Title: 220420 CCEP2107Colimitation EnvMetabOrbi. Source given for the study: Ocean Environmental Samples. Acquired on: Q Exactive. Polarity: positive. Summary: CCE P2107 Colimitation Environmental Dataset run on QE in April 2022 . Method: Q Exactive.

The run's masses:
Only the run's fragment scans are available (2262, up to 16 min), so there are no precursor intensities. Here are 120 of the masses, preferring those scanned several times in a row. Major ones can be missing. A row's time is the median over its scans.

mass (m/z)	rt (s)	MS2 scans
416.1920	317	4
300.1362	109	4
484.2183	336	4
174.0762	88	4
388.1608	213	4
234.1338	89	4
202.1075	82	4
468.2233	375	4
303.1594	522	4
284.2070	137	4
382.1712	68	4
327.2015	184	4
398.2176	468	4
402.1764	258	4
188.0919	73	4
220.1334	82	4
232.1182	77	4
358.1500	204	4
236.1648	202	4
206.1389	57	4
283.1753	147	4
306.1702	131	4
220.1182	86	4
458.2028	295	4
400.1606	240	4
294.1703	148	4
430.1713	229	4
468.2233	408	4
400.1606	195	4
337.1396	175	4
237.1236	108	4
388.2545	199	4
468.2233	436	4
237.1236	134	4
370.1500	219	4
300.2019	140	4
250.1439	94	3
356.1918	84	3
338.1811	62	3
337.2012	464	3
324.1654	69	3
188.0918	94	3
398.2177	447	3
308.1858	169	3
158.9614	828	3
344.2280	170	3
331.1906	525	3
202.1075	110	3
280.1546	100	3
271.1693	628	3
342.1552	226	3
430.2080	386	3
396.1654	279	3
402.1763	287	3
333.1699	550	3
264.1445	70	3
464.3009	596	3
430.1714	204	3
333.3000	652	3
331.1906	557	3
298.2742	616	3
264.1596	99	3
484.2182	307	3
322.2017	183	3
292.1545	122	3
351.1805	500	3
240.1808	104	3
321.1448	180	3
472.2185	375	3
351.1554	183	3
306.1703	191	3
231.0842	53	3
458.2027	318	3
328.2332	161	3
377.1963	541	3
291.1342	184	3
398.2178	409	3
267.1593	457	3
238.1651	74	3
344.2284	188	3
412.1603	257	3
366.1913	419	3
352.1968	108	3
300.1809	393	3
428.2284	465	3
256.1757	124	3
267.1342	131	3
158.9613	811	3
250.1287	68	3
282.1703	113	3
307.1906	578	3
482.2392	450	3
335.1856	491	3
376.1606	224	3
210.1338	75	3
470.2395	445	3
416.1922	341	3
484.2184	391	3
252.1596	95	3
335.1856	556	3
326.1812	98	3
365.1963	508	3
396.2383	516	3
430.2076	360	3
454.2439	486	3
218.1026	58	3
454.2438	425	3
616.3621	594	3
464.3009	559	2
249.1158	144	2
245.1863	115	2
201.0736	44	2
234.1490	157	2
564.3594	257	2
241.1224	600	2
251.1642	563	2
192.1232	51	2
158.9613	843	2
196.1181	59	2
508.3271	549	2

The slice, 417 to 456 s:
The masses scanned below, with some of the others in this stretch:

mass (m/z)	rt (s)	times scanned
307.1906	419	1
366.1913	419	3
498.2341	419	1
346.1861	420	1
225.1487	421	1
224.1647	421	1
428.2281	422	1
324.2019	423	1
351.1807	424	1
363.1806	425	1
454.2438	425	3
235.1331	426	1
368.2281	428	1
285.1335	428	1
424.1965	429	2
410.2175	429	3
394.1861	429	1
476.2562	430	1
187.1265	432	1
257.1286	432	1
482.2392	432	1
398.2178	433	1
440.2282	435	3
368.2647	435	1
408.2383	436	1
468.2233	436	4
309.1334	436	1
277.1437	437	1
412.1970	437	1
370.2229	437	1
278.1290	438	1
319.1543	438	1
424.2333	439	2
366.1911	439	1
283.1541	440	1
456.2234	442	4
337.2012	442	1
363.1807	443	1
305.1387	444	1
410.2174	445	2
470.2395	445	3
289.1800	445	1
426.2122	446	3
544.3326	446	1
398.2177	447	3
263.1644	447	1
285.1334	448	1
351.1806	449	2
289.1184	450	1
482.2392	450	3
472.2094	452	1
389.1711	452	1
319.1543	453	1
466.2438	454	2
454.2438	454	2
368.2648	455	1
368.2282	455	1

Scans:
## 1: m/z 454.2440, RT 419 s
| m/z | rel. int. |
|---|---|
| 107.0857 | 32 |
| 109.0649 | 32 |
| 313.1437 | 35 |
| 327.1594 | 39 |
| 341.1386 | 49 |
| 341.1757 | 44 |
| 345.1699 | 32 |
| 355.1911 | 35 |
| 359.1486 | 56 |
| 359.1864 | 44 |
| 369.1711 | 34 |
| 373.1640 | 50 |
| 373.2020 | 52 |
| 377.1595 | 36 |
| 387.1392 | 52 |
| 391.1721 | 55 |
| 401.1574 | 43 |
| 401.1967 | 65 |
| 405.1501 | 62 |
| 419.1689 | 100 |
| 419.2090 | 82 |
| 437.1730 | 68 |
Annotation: The ion is C23H36NO8+. Confidence 1.00.
Peak formulas, by exact mass: m/z 107.0857 C8H11+; m/z 109.0649 C7H9O+; m/z 327.1594 C20H23O4+; m/z 341.1386 C20H21O5+; m/z 341.1757 C21H25O4+; m/z 345.1699 C20H25O5+; m/z 355.1911 C22H27O4+; m/z 359.1486 C20H23O6+; m/z 359.1864 C21H27O5+; m/z 369.1711 C22H25O5+; m/z 373.1640 C21H25O6+; m/z 373.2020 C22H29O5+; m/z 377.1595 C20H25O7+; m/z 401.1967 C23H29O6+

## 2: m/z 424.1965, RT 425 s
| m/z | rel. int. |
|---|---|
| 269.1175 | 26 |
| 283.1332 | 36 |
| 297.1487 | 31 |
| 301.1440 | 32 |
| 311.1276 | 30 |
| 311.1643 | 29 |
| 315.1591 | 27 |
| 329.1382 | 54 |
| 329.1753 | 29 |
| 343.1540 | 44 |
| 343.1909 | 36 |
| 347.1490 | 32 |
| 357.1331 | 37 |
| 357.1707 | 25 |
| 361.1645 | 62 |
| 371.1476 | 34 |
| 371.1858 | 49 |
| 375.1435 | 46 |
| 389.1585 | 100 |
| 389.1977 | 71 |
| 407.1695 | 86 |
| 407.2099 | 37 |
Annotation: Likely formula C21H26O8 ([M+NH4]+, ion C21H30NO8+). Confidence 0.93.
Peak formulas, by exact mass: m/z 283.1332 C18H19O3+; m/z 297.1487 C19H21O3+; m/z 301.1440 C18H21O4+; m/z 311.1276 C19H19O4+; m/z 311.1643 C20H23O3+; m/z 315.1591 C19H23O4+; m/z 329.1382 C19H21O5+; m/z 329.1753 C20H25O4+; m/z 343.1540 C20H23O5+; m/z 347.1490 C19H23O6+; m/z 357.1331 C20H21O6+; m/z 361.1645 C20H25O6+; m/z 375.1435 C20H23O7+; m/z 407.1695 C21H27O8+

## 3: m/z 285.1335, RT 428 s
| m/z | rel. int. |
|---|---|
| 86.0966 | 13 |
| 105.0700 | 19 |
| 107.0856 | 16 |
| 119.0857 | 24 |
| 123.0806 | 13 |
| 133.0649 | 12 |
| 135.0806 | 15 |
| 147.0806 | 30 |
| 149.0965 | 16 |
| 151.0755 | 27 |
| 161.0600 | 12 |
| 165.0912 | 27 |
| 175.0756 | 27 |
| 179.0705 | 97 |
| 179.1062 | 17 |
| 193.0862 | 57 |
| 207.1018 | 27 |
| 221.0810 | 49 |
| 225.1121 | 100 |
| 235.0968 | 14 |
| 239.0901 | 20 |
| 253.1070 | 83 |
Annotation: Losses from the precursor: CH4O to 253.1070, C2H4O2 to 225.1121, C6H10O5 to 123.0806, C6H12O6 to 105.0700. Fragments with one fitting formula: 165.0912 C10H13O2+, 151.0755 C9H11O2+, 149.0965 C10H13O+, 135.0806 C9H11O+, 123.0806 C8H11O+, 119.0857 C9H11+, 107.0856 C8H11+, 105.0700 C8H9+, 86.0966 C5H12N+. No confident formula. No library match.

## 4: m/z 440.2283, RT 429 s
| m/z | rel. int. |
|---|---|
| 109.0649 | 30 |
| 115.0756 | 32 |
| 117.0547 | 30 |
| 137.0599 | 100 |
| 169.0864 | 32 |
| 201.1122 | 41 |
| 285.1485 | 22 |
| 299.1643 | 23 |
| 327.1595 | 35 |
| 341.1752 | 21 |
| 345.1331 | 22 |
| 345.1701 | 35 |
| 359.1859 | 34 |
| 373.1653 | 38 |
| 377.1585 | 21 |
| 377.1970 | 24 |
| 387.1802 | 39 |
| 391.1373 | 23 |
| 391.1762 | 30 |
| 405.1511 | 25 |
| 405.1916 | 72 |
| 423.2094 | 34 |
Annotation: Likely formula C22H30O8 ([M+NH4]+, ion C22H34NO8+). Confidence 0.89.
Peak formulas, by exact mass: m/z 109.0649 C7H9O+; m/z 115.0756 C6H11O2+; m/z 117.0547 C5H9O3+; m/z 137.0599 C8H9O2+; m/z 169.0864 C9H13O3+; m/z 201.1122 C10H17O4+; m/z 299.1643 C19H23O3+; m/z 327.1595 C20H23O4+; m/z 341.1752 C21H25O4+; m/z 345.1331 C19H21O6+; m/z 345.1701 C20H25O5+; m/z 359.1859 C21H27O5+; m/z 373.1653 C21H25O6+; m/z 377.1970 C21H29O6+; m/z 387.1802 C22H27O6+; m/z 391.1762 C21H27O7+; m/z 405.1916 C22H29O7+

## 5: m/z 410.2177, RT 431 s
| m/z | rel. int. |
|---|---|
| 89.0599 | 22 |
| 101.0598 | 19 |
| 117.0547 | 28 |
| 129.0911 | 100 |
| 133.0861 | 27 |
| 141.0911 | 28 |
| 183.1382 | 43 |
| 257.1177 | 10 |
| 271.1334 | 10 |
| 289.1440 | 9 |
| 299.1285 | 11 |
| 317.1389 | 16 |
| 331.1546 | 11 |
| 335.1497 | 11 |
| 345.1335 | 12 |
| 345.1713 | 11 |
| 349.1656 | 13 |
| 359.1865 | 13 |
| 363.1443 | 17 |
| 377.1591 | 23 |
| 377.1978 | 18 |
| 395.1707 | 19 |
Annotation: Ion formula probably C21H32NO7+. Confidence 0.72.
Peak formulas, by exact mass: m/z 89.0599 C4H9O2+; m/z 101.0598 C5H9O2+; m/z 117.0547 C5H9O3+; m/z 129.0911 C7H13O2+; m/z 133.0861 C6H13O3+; m/z 141.0911 C8H13O2+; m/z 183.1382 C11H19O2+; m/z 289.1440 C17H21O4+; m/z 299.1285 C18H19O4+; m/z 317.1389 C18H21O5+; m/z 331.1546 C19H23O5+; m/z 335.1497 C18H23O6+; m/z 349.1656 C19H25O6+

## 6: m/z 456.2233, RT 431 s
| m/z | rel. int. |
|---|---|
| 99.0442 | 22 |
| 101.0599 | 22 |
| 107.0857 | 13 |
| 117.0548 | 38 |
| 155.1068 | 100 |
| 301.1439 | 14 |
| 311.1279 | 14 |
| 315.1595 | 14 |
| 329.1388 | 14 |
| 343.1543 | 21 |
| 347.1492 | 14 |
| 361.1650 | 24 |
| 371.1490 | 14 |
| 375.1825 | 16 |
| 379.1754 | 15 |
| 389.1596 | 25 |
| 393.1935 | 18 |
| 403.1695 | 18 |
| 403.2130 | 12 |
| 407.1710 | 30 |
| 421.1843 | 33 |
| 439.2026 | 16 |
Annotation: Likely formula C22H30O9 ([M+NH4]+, ion C22H34NO9+). Confidence 0.89.
Peak formulas, by exact mass: m/z 99.0442 C5H7O2+; m/z 101.0599 C5H9O2+; m/z 107.0857 C8H11+; m/z 117.0548 C5H9O3+; m/z 155.1068 C9H15O2+; m/z 311.1279 C19H19O4+; m/z 315.1595 C19H23O4+; m/z 329.1388 C19H21O5+; m/z 343.1543 C20H23O5+; m/z 347.1492 C19H23O6+; m/z 361.1650 C20H25O6+; m/z 371.1490 C21H23O6+; m/z 379.1754 C20H27O7+; m/z 389.1596 C21H25O7+; m/z 407.1710 C21H27O8+

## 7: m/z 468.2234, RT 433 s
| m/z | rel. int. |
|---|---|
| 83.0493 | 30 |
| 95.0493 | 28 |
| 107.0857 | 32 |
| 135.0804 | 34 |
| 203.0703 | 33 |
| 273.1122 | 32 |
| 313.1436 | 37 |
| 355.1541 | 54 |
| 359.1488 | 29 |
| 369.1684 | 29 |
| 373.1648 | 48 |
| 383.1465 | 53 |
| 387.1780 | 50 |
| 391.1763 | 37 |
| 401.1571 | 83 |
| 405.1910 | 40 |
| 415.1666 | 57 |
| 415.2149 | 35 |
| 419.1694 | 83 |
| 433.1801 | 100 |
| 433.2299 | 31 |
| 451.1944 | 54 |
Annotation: Likely formula C23H30O9 ([M+NH4]+, ion C23H34NO9+). Confidence 0.94.
Peak formulas, by exact mass: m/z 83.0493 C5H7O+; m/z 95.0493 C6H7O+; m/z 107.0857 C8H11+; m/z 135.0804 C9H11O+; m/z 203.0703 C12H11O3+; m/z 273.1122 C16H17O4+; m/z 355.1541 C21H23O5+; m/z 359.1488 C20H23O6+; m/z 373.1648 C21H25O6+; m/z 391.1763 C21H27O7+; m/z 405.1910 C22H29O7+; m/z 419.1694 C22H27O8+

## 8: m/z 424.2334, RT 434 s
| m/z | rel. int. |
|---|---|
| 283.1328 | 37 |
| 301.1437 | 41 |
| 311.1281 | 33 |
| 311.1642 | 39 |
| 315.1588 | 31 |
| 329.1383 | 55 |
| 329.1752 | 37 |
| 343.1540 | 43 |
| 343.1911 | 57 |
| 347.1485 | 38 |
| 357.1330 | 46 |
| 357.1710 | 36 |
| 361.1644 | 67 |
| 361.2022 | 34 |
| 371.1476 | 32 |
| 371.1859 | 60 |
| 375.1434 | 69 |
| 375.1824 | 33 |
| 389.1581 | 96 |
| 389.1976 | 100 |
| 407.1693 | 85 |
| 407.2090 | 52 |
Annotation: Likely formula C22H30O7 ([M+NH4]+, ion C22H34NO7+). Confidence 0.98.
Peak formulas, by exact mass: m/z 311.1281 C19H19O4+; m/z 311.1642 C20H23O3+; m/z 315.1588 C19H23O4+; m/z 329.1383 C19H21O5+; m/z 329.1752 C20H25O4+; m/z 343.1540 C20H23O5+; m/z 343.1911 C21H27O4+; m/z 347.1485 C19H23O6+; m/z 357.1710 C21H25O5+; m/z 361.1644 C20H25O6+; m/z 361.2022 C21H29O5+; m/z 371.1859 C22H27O5+

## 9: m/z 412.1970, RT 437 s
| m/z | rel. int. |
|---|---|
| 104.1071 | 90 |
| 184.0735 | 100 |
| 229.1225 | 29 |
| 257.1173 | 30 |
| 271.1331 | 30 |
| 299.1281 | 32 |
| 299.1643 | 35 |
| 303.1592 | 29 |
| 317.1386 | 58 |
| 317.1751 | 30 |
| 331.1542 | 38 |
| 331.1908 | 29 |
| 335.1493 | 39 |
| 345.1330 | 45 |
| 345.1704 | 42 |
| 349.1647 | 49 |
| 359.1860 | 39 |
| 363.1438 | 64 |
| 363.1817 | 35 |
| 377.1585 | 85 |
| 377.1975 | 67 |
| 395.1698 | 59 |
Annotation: Losses from the precursor: NH3 to 395.1698. Fragments with one fitting formula: 104.1071 C5H14NO+. Often a marker: 104.1071 (choline); isomers are possible. No confident formula. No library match.

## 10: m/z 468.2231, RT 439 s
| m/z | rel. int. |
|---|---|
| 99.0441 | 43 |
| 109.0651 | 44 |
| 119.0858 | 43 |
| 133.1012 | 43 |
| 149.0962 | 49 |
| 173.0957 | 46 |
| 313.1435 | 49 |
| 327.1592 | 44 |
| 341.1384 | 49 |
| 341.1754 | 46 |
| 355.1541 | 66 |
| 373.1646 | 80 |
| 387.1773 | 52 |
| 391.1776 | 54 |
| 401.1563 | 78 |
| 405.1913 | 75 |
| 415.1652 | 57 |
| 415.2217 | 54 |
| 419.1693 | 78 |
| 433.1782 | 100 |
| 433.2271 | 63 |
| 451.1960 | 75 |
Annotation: The ion is C23H34NO9+. Confidence 1.00.
Peak formulas, by exact mass: m/z 99.0441 C5H7O2+; m/z 109.0651 C7H9O+; m/z 119.0858 C9H11+; m/z 133.1012 C10H13+; m/z 149.0962 C10H13O+; m/z 173.0957 C12H13O+; m/z 327.1592 C20H23O4+; m/z 341.1384 C20H21O5+; m/z 341.1754 C21H25O4+; m/z 355.1541 C21H23O5+; m/z 373.1646 C21H25O6+; m/z 405.1913 C22H29O7+; m/z 415.2217 C20H33NO8+•; m/z 419.1693 C22H27O8+; m/z 451.1960 C23H31O9+

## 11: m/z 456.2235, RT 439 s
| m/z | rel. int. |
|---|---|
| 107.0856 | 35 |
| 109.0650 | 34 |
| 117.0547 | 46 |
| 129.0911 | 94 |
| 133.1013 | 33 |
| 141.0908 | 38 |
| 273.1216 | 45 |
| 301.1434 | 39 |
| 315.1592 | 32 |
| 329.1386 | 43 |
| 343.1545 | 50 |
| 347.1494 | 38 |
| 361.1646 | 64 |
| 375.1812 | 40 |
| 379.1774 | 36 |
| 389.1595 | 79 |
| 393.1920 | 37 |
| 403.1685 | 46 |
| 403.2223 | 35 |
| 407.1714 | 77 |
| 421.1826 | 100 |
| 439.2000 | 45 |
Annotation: The ion is C22H34NO9+. Confidence 1.00.
Peak formulas, by exact mass: m/z 107.0856 C8H11+; m/z 109.0650 C7H9O+; m/z 117.0547 C5H9O3+; m/z 129.0911 C7H13O2+; m/z 133.1013 C10H13+; m/z 141.0908 C8H13O2+; m/z 273.1216 C12H19NO6+•; m/z 315.1592 C19H23O4+; m/z 329.1386 C19H21O5+; m/z 343.1545 C20H23O5+; m/z 347.1494 C19H23O6+; m/z 361.1646 C20H25O6+; m/z 375.1812 C21H27O6+; m/z 389.1595 C21H25O7+; m/z 393.1920 C21H29O7+; m/z 407.1714 C21H27O8+

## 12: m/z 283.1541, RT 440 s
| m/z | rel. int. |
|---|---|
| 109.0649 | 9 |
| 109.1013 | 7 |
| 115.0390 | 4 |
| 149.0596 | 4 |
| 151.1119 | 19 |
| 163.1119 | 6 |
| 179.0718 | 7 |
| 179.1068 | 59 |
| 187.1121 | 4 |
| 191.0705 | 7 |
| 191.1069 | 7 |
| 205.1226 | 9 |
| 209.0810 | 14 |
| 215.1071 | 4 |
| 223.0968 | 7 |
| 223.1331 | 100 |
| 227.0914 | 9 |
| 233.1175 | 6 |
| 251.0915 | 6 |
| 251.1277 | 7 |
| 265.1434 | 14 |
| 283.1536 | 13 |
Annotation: Likely formula C15H22O5 ([M+H]+, ion C15H23O5+). Confidence 0.94.
Peak formulas, by exact mass: m/z 109.0649 C7H9O+; m/z 109.1013 C8H13+; m/z 115.0390 C5H7O3+; m/z 149.0596 C9H9O2+; m/z 151.1119 C10H15O+; m/z 163.1119 C11H15O+; m/z 179.1068 C11H15O2+; m/z 187.1121 C13H15O+; m/z 191.1069 C12H15O2+; m/z 205.1226 C13H17O2+; m/z 209.0810 C11H13O4+; m/z 215.1071 C14H15O2+; m/z 223.0968 C12H15O4+; m/z 223.1331 C13H19O3+; m/z 227.0914 C11H15O5+; m/z 233.1175 C14H17O3+; m/z 251.1277 C14H19O4+; m/z 265.1434 C15H21O4+; m/z 283.1536 C15H23O5+ precursor

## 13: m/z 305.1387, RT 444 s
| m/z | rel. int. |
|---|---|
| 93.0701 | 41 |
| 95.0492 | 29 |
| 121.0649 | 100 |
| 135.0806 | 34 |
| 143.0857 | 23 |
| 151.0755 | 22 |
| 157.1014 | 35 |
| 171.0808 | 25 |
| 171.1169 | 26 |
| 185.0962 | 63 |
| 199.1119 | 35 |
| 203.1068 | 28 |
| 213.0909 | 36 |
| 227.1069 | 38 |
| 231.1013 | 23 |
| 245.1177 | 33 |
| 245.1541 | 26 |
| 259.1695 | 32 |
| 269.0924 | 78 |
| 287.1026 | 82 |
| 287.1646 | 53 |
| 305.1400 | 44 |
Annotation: The ion is C17H21O5+. Confidence 0.99.
Peak formulas, by exact mass: m/z 93.0701 C7H9+; m/z 95.0492 C6H7O+; m/z 121.0649 C8H9O+; m/z 135.0806 C9H11O+; m/z 143.0857 C11H11+; m/z 151.0755 C9H11O2+; m/z 157.1014 C12H13+; m/z 171.0808 C12H11O+; m/z 171.1169 C13H15+; m/z 185.0962 C13H13O+; m/z 199.1119 C14H15O+; m/z 203.1068 C13H15O2+; m/z 213.0909 C14H13O2+; m/z 227.1069 C15H15O2+; m/z 231.1013 C14H15O3+; m/z 245.1177 C15H17O3+; m/z 305.1400 C17H21O5+ precursor
Structure candidates, most likely first: C=C1C(=O)OC2C(O)C(C)C3C(OC)CC(=O)C3(C)C(C=O)C12 as [M+H-H2O]+ 0.08; Bigelovin, C=C1C(=O)OC2CC(C)C3C=CC(=O)C3(C)C(OC(C)=O)C12 as [M+H]+ 0.04; none of these 0.88

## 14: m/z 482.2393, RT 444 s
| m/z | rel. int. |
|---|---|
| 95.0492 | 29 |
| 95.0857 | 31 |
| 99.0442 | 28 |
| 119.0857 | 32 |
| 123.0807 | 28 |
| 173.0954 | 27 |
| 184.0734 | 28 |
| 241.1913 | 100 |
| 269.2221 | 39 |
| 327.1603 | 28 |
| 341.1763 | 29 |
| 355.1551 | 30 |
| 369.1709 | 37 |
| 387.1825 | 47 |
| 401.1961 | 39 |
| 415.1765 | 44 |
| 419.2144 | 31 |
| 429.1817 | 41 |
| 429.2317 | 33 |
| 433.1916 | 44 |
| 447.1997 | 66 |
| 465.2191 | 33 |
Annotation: The ion is C24H36NO9+. Confidence 1.00.
Peak formulas, by exact mass: m/z 95.0492 C6H7O+; m/z 95.0857 C7H11+; m/z 99.0442 C5H7O2+; m/z 119.0857 C9H11+; m/z 123.0807 C8H11O+; m/z 173.0954 C12H13O+; m/z 355.1551 C21H23O5+; m/z 369.1709 C22H25O5+; m/z 401.1961 C23H29O6+; m/z 415.1765 C23H27O7+; m/z 419.2144 C19H33NO9+•

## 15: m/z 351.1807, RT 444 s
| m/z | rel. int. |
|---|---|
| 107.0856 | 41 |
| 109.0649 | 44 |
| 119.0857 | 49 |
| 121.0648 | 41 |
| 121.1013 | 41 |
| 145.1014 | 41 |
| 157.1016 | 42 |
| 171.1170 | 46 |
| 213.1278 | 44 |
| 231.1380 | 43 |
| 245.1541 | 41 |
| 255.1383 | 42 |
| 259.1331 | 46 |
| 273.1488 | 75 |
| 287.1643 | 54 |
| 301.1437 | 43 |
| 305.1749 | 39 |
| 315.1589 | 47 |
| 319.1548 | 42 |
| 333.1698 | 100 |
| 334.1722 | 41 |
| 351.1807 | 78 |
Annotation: The ion is C19H27O6+. Confidence 1.00.
Peak formulas, by exact mass: m/z 107.0856 C8H11+; m/z 109.0649 C7H9O+; m/z 119.0857 C9H11+; m/z 121.0648 C8H9O+; m/z 121.1013 C9H13+; m/z 157.1016 C12H13+; m/z 171.1170 C13H15+; m/z 213.1278 C15H17O+; m/z 231.1380 C15H19O2+; m/z 245.1541 C16H21O2+; m/z 255.1383 C17H19O2+; m/z 259.1331 C16H19O3+; m/z 273.1488 C17H21O3+; m/z 287.1643 C18H23O3+; m/z 301.1437 C18H21O4+; m/z 305.1749 C18H25O4+; m/z 315.1589 C19H23O4+; m/z 319.1548 C18H23O5+; m/z 333.1698 C19H25O5+; m/z 351.1807 C19H27O6+ precursor

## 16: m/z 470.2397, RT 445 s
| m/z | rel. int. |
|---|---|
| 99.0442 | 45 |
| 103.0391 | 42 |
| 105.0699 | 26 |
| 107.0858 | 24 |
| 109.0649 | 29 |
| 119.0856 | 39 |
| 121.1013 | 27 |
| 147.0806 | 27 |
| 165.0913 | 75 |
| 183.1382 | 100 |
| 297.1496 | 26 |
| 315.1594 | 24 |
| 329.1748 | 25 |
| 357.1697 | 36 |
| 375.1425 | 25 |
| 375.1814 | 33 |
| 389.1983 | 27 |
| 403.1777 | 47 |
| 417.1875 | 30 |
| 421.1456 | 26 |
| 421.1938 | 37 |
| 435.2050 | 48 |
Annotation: Likely formula C23H32O9 ([M+NH4]+, ion C23H36NO9+). Confidence 0.94.
Peak formulas, by exact mass: m/z 99.0442 C5H7O2+; m/z 103.0391 C4H7O3+; m/z 105.0699 C8H9+; m/z 107.0858 C8H11+; m/z 109.0649 C7H9O+; m/z 119.0856 C9H11+; m/z 121.1013 C9H13+; m/z 147.0806 C10H11O+; m/z 165.0913 C10H13O2+; m/z 183.1382 C11H19O2+; m/z 329.1748 C20H25O4+; m/z 357.1697 C21H25O5+; m/z 375.1814 C21H27O6+

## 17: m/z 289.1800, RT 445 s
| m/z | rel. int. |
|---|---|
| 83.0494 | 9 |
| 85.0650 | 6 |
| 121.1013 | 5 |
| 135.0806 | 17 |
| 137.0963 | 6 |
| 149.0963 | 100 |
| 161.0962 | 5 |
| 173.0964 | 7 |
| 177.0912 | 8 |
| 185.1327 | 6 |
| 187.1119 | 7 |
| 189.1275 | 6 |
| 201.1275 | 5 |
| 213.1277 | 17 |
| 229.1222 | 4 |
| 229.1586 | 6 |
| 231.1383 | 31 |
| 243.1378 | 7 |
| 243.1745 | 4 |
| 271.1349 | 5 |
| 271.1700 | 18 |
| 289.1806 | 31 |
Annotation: The ion is C18H25O3+. Confidence 1.00.
Peak formulas, by exact mass: m/z 83.0494 C5H7O+; m/z 85.0650 C5H9O+; m/z 121.1013 C9H13+; m/z 135.0806 C9H11O+; m/z 137.0963 C9H13O+; m/z 149.0963 C10H13O+; m/z 161.0962 C11H13O+; m/z 173.0964 C12H13O+; m/z 177.0912 C11H13O2+; m/z 185.1327 C14H17+; m/z 187.1119 C13H15O+; m/z 189.1275 C13H17O+; m/z 201.1275 C14H17O+; m/z 213.1277 C15H17O+; m/z 229.1222 C15H17O2+; m/z 229.1586 C16H21O+; m/z 231.1383 C15H19O2+; m/z 243.1378 C16H19O2+; m/z 243.1745 C17H23O+; m/z 271.1700 C18H23O2+; m/z 289.1806 C18H25O3+ precursor

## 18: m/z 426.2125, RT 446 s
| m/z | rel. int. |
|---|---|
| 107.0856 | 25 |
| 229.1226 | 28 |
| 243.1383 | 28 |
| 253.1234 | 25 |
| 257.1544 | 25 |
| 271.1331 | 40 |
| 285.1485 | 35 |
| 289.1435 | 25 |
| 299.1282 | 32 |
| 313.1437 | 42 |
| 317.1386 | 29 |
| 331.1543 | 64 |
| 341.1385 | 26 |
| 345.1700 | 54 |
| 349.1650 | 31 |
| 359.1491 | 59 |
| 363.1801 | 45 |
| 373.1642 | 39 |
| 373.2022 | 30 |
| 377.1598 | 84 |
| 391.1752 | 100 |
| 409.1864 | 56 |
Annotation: Likely formula C21H28O8 ([M+NH4]+, ion C21H32NO8+). Confidence 0.98.
Peak formulas, by exact mass: m/z 107.0856 C8H11+; m/z 229.1226 C15H17O2+; m/z 243.1383 C16H19O2+; m/z 257.1544 C17H21O2+; m/z 285.1485 C18H21O3+; m/z 289.1435 C17H21O4+; m/z 299.1282 C18H19O4+; m/z 313.1437 C19H21O4+; m/z 317.1386 C18H21O5+; m/z 331.1543 C19H23O5+; m/z 341.1385 C20H21O5+; m/z 345.1700 C20H25O5+; m/z 349.1650 C19H25O6+; m/z 359.1491 C20H23O6+; m/z 363.1801 C20H27O6+; m/z 373.1642 C21H25O6+; m/z 377.1598 C20H25O7+; m/z 391.1752 C21H27O7+; m/z 409.1864 C21H29O8+

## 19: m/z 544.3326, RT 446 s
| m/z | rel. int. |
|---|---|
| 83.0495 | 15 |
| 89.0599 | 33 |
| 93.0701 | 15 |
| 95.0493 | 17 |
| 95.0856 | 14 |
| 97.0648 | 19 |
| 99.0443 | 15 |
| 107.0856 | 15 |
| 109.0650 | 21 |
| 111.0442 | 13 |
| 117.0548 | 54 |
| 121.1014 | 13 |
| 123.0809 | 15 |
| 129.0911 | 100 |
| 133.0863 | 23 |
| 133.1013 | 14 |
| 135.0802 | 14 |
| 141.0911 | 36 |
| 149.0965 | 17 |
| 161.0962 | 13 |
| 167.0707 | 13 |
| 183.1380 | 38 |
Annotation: Likely formula C24H46O12 ([M+NH4]+, ion C24H50NO12+). Confidence 0.92.
Peak formulas, by exact mass: m/z 83.0495 C5H7O+; m/z 89.0599 C4H9O2+; m/z 93.0701 C7H9+; m/z 95.0493 C6H7O+; m/z 95.0856 C7H11+; m/z 97.0648 C6H9O+; m/z 99.0443 C5H7O2+; m/z 107.0856 C8H11+; m/z 109.0650 C7H9O+; m/z 111.0442 C6H7O2+; m/z 117.0548 C5H9O3+; m/z 121.1014 C9H13+; m/z 123.0809 C8H11O+; m/z 129.0911 C7H13O2+; m/z 133.0863 C6H13O3+; m/z 133.1013 C10H13+; m/z 135.0802 C9H11O+; m/z 141.0911 C8H13O2+; m/z 149.0965 C10H13O+; m/z 161.0962 C11H13O+; m/z 167.0707 C9H11O3+; m/z 183.1380 C11H19O2+

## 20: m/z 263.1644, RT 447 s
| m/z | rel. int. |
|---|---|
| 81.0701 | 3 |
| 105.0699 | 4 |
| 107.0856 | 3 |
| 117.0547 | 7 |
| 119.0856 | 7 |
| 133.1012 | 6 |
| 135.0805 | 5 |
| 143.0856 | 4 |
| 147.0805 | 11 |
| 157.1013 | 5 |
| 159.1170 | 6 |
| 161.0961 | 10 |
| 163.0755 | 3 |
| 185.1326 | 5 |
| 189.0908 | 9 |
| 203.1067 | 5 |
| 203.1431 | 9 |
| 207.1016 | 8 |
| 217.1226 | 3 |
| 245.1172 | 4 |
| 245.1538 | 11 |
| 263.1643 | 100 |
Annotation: The ion is C16H23O3+. Confidence 1.00.
Peak formulas, by exact mass: m/z 81.0701 C6H9+; m/z 105.0699 C8H9+; m/z 107.0856 C8H11+; m/z 117.0547 C5H9O3+; m/z 119.0856 C9H11+; m/z 133.1012 C10H13+; m/z 135.0805 C9H11O+; m/z 143.0856 C11H11+; m/z 147.0805 C10H11O+; m/z 157.1013 C12H13+; m/z 159.1170 C12H15+; m/z 161.0961 C11H13O+; m/z 163.0755 C10H11O2+; m/z 185.1326 C14H17+; m/z 189.0908 C12H13O2+; m/z 203.1067 C13H15O2+; m/z 203.1431 C14H19O+; m/z 207.1016 C12H15O3+; m/z 217.1226 C14H17O2+; m/z 245.1538 C16H21O2+; m/z 263.1643 C16H23O3+ precursor

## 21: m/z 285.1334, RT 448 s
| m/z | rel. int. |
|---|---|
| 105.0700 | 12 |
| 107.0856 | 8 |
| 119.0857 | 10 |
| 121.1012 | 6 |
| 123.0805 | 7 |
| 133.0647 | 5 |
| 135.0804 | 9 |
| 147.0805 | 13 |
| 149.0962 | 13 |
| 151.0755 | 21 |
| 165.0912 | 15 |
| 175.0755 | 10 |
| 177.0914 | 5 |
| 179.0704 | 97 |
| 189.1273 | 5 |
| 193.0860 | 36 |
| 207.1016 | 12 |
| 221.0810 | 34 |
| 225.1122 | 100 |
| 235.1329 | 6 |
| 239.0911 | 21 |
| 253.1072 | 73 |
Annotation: Likely formula C14H20O6 ([M+H]+, ion C14H21O6+). Confidence 0.99.
Peak formulas, by exact mass: m/z 105.0700 C8H9+; m/z 107.0856 C8H11+; m/z 119.0857 C9H11+; m/z 121.1012 C9H13+; m/z 123.0805 C8H11O+; m/z 133.0647 C9H9O+; m/z 135.0804 C9H11O+; m/z 147.0805 C10H11O+; m/z 149.0962 C10H13O+; m/z 151.0755 C9H11O2+; m/z 165.0912 C10H13O2+; m/z 175.0755 C11H11O2+; m/z 177.0914 C11H13O2+; m/z 179.0704 C10H11O3+; m/z 189.1273 C13H17O+; m/z 193.0860 C11H13O3+; m/z 207.1016 C12H15O3+; m/z 221.0810 C12H13O4+; m/z 225.1122 C12H17O4+; m/z 239.0911 C12H15O5+; m/z 253.1072 C13H17O5+

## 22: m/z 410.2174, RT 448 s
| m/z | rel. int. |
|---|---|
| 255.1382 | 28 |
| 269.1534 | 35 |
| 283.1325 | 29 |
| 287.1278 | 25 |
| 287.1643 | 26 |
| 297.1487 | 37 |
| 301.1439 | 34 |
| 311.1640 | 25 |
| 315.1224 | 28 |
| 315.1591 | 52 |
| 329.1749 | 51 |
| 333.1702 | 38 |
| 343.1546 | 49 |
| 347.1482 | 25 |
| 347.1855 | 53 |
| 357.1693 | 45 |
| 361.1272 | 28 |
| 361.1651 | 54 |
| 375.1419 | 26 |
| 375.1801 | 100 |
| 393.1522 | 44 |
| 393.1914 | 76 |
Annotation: Likely formula C21H28O7 ([M+NH4]+, ion C21H32NO7+). Confidence 0.96.
Peak formulas, by exact mass: m/z 269.1534 C18H21O2+; m/z 283.1325 C18H19O3+; m/z 287.1643 C18H23O3+; m/z 297.1487 C19H21O3+; m/z 301.1439 C18H21O4+; m/z 311.1640 C20H23O3+; m/z 315.1224 C18H19O5+; m/z 315.1591 C19H23O4+; m/z 329.1749 C20H25O4+; m/z 333.1702 C19H25O5+; m/z 343.1546 C20H23O5+; m/z 347.1855 C20H27O5+; m/z 357.1693 C21H25O5+; m/z 361.1651 C20H25O6+; m/z 375.1801 C21H27O6+; m/z 393.1914 C21H29O7+

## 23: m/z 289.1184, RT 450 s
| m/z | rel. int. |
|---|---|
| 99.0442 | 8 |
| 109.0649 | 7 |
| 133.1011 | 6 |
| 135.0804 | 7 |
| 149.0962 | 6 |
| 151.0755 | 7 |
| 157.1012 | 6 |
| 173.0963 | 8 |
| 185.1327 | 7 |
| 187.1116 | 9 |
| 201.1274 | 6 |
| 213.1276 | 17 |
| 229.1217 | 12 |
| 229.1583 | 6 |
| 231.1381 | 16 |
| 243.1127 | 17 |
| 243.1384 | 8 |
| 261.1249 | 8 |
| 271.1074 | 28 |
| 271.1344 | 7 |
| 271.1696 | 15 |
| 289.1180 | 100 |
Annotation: Likely formula C15H16N2O4 ([M+H]+, ion C15H17N2O4+). Confidence 0.94.
Peak formulas, by exact mass: m/z 99.0442 C5H7O2+; m/z 109.0649 C7H9O+; m/z 133.1011 C10H13+; m/z 135.0804 C9H11O+; m/z 149.0962 C10H13O+; m/z 151.0755 C9H11O2+; m/z 157.1012 C12H13+; m/z 173.0963 C12H13O+; m/z 185.1327 C14H17+; m/z 187.1116 C13H15O+; m/z 201.1274 C14H17O+; m/z 243.1127 C14H15N2O2+; m/z 271.1074 C15H15N2O3+; m/z 289.1180 C15H17N2O4+ precursor

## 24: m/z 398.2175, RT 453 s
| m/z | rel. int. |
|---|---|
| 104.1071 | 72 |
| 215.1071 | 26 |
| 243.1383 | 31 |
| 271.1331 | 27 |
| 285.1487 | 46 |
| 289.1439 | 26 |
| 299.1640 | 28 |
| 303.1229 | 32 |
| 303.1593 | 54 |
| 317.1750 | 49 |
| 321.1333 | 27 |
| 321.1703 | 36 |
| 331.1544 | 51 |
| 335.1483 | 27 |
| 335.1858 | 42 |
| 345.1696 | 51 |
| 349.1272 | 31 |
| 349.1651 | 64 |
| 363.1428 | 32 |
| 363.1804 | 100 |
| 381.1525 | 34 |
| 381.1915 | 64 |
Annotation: The ion is C20H32NO7+. Confidence 1.00.
Peak formulas, by exact mass: m/z 215.1071 C14H15O2+; m/z 271.1331 C17H19O3+; m/z 285.1487 C18H21O3+; m/z 289.1439 C17H21O4+; m/z 299.1640 C19H23O3+; m/z 303.1229 C17H19O5+; m/z 303.1593 C18H23O4+; m/z 317.1750 C19H25O4+; m/z 321.1333 C17H21O6+; m/z 321.1703 C18H25O5+; m/z 331.1544 C19H23O5+; m/z 335.1483 C18H23O6+; m/z 335.1858 C19H27O5+; m/z 345.1696 C20H25O5+; m/z 349.1651 C19H25O6+; m/z 363.1804 C20H27O6+; m/z 381.1915 C20H29O7+

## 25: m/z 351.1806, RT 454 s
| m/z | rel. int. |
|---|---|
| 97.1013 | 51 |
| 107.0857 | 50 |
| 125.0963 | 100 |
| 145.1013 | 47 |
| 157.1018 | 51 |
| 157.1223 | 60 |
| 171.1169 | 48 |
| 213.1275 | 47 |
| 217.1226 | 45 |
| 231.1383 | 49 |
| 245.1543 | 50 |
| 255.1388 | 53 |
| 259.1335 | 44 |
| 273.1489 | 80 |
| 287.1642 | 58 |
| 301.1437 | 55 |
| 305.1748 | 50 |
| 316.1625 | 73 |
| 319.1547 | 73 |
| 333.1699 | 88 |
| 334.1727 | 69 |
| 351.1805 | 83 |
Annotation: The ion is C19H27O6+. Confidence 1.00.
Peak formulas, by exact mass: m/z 97.1013 C7H13+; m/z 107.0857 C8H11+; m/z 125.0963 C8H13O+; m/z 157.1018 C12H13+; m/z 157.1223 C9H17O2+; m/z 171.1169 C13H15+; m/z 213.1275 C15H17O+; m/z 217.1226 C14H17O2+; m/z 231.1383 C15H19O2+; m/z 245.1543 C16H21O2+; m/z 255.1388 C17H19O2+; m/z 259.1335 C16H19O3+; m/z 273.1489 C17H21O3+; m/z 287.1642 C18H23O3+; m/z 301.1437 C18H21O4+; m/z 305.1748 C18H25O4+; m/z 319.1547 C18H23O5+; m/z 333.1699 C19H25O5+; m/z 351.1805 C19H27O6+ precursor

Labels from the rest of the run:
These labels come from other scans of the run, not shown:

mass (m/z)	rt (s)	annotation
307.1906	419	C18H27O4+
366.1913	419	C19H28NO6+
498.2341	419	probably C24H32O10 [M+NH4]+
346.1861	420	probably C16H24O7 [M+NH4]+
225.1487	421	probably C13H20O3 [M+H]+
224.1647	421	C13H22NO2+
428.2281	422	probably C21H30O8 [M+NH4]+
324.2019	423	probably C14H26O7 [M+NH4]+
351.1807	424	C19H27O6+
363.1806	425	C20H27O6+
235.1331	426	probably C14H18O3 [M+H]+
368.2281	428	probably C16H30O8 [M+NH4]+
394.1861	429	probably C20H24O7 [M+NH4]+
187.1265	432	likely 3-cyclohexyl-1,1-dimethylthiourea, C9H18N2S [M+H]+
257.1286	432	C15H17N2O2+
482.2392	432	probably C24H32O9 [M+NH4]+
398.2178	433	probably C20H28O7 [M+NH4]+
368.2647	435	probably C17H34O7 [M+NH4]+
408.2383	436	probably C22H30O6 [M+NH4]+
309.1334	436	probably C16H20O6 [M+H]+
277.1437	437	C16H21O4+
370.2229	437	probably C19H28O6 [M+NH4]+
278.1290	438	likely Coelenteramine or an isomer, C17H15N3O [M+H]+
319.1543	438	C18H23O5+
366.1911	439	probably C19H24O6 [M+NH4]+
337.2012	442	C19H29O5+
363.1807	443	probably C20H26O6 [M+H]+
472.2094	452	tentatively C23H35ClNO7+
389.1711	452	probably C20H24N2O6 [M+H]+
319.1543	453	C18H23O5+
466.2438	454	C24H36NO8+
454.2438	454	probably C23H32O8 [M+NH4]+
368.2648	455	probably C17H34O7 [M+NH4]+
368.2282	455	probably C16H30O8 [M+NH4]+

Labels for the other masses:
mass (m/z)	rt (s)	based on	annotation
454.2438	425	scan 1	C23H36NO8+
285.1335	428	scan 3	not assigned
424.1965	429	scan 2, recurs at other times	probably C21H26O8 [M+NH4]+ (perhaps background, or a peak's tail)
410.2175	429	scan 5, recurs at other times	tentatively C21H32NO7+ (perhaps background, or a peak's tail)
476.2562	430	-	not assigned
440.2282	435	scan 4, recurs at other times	probably C22H30O8 [M+NH4]+ (perhaps background, or a peak's tail)
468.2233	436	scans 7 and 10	probably C23H30O9 [M+NH4]+
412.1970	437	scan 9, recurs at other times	not assigned (perhaps background, or a peak's tail)
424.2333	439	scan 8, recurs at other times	probably C22H30O7 [M+NH4]+ (perhaps background, or a peak's tail)
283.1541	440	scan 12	probably C15H22O5 [M+H]+
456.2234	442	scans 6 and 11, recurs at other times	probably C22H30O9 [M+NH4]+ (perhaps background, or a peak's tail)
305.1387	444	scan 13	C17H21O5+
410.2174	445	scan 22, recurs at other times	probably C21H28O7 [M+NH4]+ (perhaps background, or a peak's tail)
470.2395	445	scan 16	probably C23H32O9 [M+NH4]+
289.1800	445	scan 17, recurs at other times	C18H25O3+ (perhaps background, or a peak's tail)
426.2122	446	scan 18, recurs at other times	probably C21H28O8 [M+NH4]+ (perhaps background, or a peak's tail)
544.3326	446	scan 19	probably C24H46O12 [M+NH4]+
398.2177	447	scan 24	C20H32NO7+
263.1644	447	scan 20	C16H23O3+
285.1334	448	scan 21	probably C14H20O6 [M+H]+
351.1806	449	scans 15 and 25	C19H27O6+
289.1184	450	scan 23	probably C15H16N2O4 [M+H]+
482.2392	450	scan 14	C24H36NO9+